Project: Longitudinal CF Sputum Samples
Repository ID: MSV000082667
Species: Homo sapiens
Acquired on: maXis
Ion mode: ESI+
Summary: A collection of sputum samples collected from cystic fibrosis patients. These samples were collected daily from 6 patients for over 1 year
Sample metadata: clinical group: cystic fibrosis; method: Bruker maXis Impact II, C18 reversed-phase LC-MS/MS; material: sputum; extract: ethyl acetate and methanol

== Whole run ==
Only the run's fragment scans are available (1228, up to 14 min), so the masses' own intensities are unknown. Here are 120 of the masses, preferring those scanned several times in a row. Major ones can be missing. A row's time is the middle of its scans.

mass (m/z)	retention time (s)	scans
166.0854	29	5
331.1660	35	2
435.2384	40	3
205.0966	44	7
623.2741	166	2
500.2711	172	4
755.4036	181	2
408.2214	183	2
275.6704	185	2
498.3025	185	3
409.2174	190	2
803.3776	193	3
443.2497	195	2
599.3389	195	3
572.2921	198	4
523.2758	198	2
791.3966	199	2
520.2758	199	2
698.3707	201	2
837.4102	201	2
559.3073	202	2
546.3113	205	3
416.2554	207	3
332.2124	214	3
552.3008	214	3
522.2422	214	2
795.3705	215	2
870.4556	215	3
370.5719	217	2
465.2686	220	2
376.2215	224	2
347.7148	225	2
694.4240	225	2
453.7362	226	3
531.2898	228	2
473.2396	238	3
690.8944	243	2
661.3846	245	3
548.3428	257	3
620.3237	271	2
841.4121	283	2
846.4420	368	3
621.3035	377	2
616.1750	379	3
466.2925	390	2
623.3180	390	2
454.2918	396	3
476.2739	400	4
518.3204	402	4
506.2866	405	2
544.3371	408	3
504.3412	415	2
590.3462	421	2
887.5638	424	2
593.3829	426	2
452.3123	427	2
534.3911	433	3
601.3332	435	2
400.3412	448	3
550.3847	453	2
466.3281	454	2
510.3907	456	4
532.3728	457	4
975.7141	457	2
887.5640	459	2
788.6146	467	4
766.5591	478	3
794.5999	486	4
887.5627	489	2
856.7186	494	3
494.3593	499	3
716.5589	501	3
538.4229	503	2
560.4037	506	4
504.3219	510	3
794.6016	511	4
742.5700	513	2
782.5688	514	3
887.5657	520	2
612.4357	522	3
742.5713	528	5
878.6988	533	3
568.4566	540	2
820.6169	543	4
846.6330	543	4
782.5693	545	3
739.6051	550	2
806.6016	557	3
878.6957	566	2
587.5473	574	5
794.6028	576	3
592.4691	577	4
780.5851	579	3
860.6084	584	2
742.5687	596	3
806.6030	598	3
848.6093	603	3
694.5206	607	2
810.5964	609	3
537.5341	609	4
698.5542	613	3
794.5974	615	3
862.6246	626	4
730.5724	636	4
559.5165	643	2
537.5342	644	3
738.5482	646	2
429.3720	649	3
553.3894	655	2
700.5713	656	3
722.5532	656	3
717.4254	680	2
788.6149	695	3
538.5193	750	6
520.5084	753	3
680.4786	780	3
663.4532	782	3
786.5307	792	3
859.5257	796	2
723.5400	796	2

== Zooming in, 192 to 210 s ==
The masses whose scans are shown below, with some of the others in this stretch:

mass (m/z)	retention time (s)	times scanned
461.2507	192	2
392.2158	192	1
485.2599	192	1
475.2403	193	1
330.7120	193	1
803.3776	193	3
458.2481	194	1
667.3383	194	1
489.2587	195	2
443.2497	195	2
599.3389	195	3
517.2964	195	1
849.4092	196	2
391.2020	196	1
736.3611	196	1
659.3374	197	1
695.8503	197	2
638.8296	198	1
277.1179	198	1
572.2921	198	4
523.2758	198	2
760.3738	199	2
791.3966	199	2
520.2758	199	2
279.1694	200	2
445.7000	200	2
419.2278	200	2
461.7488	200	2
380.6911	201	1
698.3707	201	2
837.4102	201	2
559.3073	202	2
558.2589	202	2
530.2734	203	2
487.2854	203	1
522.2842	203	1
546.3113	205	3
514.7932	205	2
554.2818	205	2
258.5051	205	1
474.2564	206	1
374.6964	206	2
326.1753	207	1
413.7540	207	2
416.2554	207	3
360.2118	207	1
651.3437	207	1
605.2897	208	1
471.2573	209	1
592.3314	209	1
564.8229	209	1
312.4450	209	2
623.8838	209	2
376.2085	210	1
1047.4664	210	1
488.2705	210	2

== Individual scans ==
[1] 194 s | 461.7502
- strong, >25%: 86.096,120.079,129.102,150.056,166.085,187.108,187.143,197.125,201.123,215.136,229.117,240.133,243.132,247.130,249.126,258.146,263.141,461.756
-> Low-mass fragments fit 120.079 C8H10N+, 86.096 C5H12N+.

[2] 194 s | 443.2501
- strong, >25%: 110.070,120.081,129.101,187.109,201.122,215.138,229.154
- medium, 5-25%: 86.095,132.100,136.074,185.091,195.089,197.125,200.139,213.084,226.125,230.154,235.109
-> Low-mass fragments fit 120.081 C8H10N+, 110.070 C5H8N3+, 86.095 C5H12N+.

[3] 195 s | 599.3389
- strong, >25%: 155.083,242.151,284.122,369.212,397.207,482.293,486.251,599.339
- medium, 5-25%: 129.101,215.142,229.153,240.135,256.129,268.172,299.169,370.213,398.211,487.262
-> C27H47N6O9+; most likely C27H46N6O9 as [M+H]+. No structure assigned. (p = 0.77).
Peaks:
599.339: precursor
486.251: C21H36N5O8+
482.293: C23H40N5O6+
397.207: C18H29N4O6+
284.122: C12H18N3O5+
256.129: C11H18N3O4+
229.153: C11H21N2O3+
215.142: C15H19O+
129.101: C6H13N2O+

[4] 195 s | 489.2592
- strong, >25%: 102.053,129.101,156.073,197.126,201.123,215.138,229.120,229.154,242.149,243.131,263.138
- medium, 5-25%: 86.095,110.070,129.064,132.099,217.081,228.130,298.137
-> Low-mass fragments fit 110.070 C5H8N3+, 102.053 C4H8NO2+, 86.095 C5H12N+.

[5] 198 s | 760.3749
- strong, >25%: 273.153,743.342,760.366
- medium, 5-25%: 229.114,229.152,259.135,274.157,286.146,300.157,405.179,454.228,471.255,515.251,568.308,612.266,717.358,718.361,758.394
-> Precursor loses NH3 to 743.342, C2H2O to 718.361.

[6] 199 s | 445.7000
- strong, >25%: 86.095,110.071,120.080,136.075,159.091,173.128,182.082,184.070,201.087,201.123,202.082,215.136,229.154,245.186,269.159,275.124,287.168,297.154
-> Low-mass fragments fit 159.091 C10H11N2+, 120.080 C8H10N+, 86.095 C5H12N+.

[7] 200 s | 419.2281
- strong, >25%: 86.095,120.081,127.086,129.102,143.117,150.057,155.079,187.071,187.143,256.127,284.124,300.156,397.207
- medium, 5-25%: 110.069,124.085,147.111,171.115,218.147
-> Low-mass fragments fit 129.102 C6H13N2O+, 86.095 C5H12N+.

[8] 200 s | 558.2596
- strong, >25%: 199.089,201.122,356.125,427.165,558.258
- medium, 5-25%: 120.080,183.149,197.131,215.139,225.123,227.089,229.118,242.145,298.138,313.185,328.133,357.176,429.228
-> Low-mass fragments fit 120.080 C8H10N+.

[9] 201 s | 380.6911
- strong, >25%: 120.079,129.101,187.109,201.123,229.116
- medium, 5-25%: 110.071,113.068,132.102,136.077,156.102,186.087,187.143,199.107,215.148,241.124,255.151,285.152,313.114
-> Low-mass fragments fit 156.102 C8H14NO2+, 132.102 C6H14NO2+, 120.079 C8H10N+.

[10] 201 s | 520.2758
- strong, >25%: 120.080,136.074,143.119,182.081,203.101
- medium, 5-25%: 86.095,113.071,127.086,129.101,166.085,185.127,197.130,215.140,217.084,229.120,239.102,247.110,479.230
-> Tentative composition C25H38N5O7+. A better scan would help confirm this. (p = 0.65).
Peaks:
247.110: C18H15O+
239.102: C11H15N2O4+
217.084: C13H13O3+
215.140: C13H17N3+•
203.101: C8H15N2O4+
185.127: C9H17N2O2+
166.085: C9H12NO2+
136.074: C8H10NO+
129.101: C6H13N2O+
127.086: C6H11N2O+
120.080: C8H10N+
113.071: C5H9N2O+
86.095: C5H12N+

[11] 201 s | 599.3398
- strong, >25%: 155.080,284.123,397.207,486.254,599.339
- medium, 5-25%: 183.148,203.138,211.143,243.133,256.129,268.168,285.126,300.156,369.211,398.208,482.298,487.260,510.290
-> C27H47N6O9+; most likely C27H46N6O9 as [M+H]+. No structure assigned. (p = 0.80).
Peaks:
599.339: precursor
510.290: C24H40N5O7+
397.207: C18H29N4O6+
284.123: C12H18N3O5+
268.168: C18H22NO+
211.143: C11H19N2O2+
203.138: C9H19N2O3+
183.148: C10H19N2O+
155.080: C7H11N2O2+

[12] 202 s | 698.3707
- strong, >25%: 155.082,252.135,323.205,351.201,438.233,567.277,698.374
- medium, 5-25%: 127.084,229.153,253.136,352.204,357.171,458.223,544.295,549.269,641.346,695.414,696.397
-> Unassigned.

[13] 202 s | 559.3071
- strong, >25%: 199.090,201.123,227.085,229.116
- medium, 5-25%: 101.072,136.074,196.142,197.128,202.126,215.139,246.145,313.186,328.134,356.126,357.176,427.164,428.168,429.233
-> Tentative composition C24H43N6O9+. A better scan would help confirm this. (p = 0.72).
Peaks:
429.233: C19H33N4O7+
328.134: C10H22N3O9+
229.116: C10H17N2O4+
215.139: C10H19N2O3+
201.123: C9H17N2O3+
197.128: C10H17N2O2+
196.142: C8H16N6+•

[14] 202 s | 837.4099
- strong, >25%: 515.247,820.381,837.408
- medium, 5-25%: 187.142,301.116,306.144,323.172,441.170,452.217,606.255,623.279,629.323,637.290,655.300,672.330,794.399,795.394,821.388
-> Precursor loses NH3 to 820.381, C2H2O to 795.394, HNCO to 794.399.

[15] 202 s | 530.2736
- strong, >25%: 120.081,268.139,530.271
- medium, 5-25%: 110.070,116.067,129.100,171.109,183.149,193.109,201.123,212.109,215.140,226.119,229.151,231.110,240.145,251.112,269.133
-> Low-mass fragments fit 120.081 C8H10N+.

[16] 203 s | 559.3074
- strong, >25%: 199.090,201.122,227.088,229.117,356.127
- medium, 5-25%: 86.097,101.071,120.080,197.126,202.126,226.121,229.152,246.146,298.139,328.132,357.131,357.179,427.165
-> Tentative composition C24H43N6O9+. A better scan would help confirm this. (p = 0.73).
Peaks:
427.165: C17H25N5O8+•
229.152: C11H21N2O3+
227.088: C7H11N6O3+
226.121: C15H16NO+
201.122: C9H17N2O3+
197.126: C10H17N2O2+
120.080: C8H10N+
101.071: C4H9N2O+

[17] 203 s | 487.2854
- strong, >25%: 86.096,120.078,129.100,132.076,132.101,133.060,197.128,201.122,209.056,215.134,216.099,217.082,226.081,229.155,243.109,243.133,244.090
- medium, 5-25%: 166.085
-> Tentative composition C21H39N6O7+. (p = 0.69).
Peaks:
229.155: C14H19N3+•
226.081: C9H12N3O4+
201.122: C9H17N2O3+
197.128: C10H17N2O2+
166.085: C9H12NO2+
133.060: C4H9N2O3+
132.101: C6H14NO2+
132.076: C4H10N3O2+
86.096: C5H12N+

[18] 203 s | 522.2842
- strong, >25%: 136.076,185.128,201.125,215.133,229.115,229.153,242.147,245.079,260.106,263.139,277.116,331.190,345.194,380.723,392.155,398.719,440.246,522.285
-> Low-mass fragments fit 136.076 C8H10NO+.

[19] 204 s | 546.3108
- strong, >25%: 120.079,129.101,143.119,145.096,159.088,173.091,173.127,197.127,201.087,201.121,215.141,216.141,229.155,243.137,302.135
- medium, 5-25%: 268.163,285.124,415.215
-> Low-mass fragments fit 145.096 C6H13N2O2+.

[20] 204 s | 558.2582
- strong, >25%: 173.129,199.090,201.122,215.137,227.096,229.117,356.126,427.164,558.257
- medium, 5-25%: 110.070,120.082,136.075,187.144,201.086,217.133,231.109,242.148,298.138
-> No annotation.

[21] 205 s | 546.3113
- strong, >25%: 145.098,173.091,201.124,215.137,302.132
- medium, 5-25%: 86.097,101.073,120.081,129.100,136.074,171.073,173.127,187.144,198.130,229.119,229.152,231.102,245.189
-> Tentative composition C24H44N5O9+. (p = 0.65).
Peaks:
302.132: C12H20N3O6+
245.189: C17H25O+
231.102: C17H13N+•
229.152: C11H21N2O3+
229.119: C13H15N3O+•
215.137: C10H19N2O3+
201.124: C12H15N3+•
187.144: C9H19N2O2+
173.127: C8H17N2O2+
173.091: C7H13N2O3+
171.073: C5H9N5O2+•
136.074: C8H10NO+
120.081: C8H10N+

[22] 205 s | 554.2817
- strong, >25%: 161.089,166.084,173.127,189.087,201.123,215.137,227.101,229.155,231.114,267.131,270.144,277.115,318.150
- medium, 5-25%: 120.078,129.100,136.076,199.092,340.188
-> C25H40N5O9+; most likely C25H39N5O9 as [M+H]+. No structure assigned. (p = 0.77).
Peaks:
340.188: C21H26NO3+
318.150: C9H24N3O9+
270.144: C12H20N3O4+
267.131: C13H19N2O4+
231.114: C18H15+
229.155: C14H19N3+•
227.101: C10H15N2O4+
215.137: C10H19N2O3+
201.123: C9H17N2O3+
199.092: C5H15N2O6+
189.087: C7H13N2O4+
173.127: C8H17N2O2+
166.084: C7H10N4O+•

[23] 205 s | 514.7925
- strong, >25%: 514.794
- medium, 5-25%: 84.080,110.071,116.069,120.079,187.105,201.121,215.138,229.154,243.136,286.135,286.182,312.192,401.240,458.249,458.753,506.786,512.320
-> Low-mass fragments fit 116.069 C5H10NO2+, 84.080 C5H10N+.

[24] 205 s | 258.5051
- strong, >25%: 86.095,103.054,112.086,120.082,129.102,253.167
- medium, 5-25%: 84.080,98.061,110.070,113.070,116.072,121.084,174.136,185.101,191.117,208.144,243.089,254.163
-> Unknown.

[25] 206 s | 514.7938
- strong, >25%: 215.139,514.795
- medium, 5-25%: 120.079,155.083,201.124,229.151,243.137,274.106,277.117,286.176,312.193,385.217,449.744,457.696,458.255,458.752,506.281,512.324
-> Low-mass fragments fit 120.079 C8H10N+.

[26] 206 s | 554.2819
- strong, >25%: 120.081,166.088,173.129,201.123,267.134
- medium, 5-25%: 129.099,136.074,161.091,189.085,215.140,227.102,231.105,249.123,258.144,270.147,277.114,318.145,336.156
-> C25H40N5O9+; most likely C25H39N5O9 as [M+H]+. No structure assigned. (p = 0.78).
Peaks:
336.156: C18H24O6+•
270.147: C17H20NO2+
267.134: C13H19N2O4+
258.144: C11H20N3O4+
249.123: C13H17N2O3+
227.102: C10H15N2O4+
215.140: C13H17N3+•
201.123: C9H17N2O3+
189.085: C7H13N2O4+
161.091: C6H13N2O3+
136.074: C8H10NO+
120.081: C8H10N+

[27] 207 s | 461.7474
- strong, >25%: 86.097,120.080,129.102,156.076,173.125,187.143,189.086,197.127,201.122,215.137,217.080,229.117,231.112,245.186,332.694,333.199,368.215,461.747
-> Low-mass fragments fit 129.102 C6H13N2O+, 120.080 C8H10N+.

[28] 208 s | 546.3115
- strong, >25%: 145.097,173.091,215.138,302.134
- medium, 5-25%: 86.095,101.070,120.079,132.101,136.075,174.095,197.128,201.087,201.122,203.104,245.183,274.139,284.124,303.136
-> Tentative composition C24H44N5O9+. (p = 0.65).
Peaks:
302.134: C12H20N3O6+
274.139: C11H20N3O5+
215.138: C10H19N2O3+
203.104: C13H15O2+
201.122: C9H17N2O3+
201.087: C8H13N2O4+
197.128: C10H17N2O2+
173.091: C7H13N2O3+
145.097: C6H13N2O2+
136.075: C8H10NO+
132.101: C6H14NO2+
120.079: C8H10N+
101.070: C4H9N2O+
86.095: C5H12N+

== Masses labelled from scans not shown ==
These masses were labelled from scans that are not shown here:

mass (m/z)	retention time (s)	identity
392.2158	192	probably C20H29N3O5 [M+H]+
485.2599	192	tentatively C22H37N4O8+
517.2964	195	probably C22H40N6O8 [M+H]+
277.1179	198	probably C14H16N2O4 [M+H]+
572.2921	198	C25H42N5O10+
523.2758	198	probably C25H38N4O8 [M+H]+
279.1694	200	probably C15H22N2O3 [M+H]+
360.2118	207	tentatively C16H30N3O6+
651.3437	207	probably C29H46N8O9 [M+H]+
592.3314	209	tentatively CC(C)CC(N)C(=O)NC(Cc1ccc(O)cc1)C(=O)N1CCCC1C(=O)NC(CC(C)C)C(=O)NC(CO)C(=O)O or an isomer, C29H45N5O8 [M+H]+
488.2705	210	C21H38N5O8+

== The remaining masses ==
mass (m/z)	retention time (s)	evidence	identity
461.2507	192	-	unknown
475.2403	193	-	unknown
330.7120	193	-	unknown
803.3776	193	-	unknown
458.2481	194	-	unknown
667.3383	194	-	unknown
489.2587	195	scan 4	unknown
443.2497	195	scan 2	unknown
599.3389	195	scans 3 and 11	probably C27H46N6O9 [M+H]+
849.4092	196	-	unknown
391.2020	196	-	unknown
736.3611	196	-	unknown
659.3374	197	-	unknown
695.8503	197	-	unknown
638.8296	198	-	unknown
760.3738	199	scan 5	unknown
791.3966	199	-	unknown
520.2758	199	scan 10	tentatively C25H38N5O7+
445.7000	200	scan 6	unknown
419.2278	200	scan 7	unknown
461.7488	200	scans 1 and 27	unknown
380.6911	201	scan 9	unknown
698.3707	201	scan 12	unknown
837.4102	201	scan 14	unknown
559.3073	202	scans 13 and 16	tentatively C24H43N6O9+
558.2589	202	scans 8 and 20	unknown
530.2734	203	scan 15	unknown
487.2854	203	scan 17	tentatively C21H39N6O7+
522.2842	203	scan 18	unknown
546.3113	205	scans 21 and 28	tentatively C24H44N5O9+
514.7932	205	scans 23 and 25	unknown
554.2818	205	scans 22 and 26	probably C25H39N5O9 [M+H]+
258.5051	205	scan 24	unknown
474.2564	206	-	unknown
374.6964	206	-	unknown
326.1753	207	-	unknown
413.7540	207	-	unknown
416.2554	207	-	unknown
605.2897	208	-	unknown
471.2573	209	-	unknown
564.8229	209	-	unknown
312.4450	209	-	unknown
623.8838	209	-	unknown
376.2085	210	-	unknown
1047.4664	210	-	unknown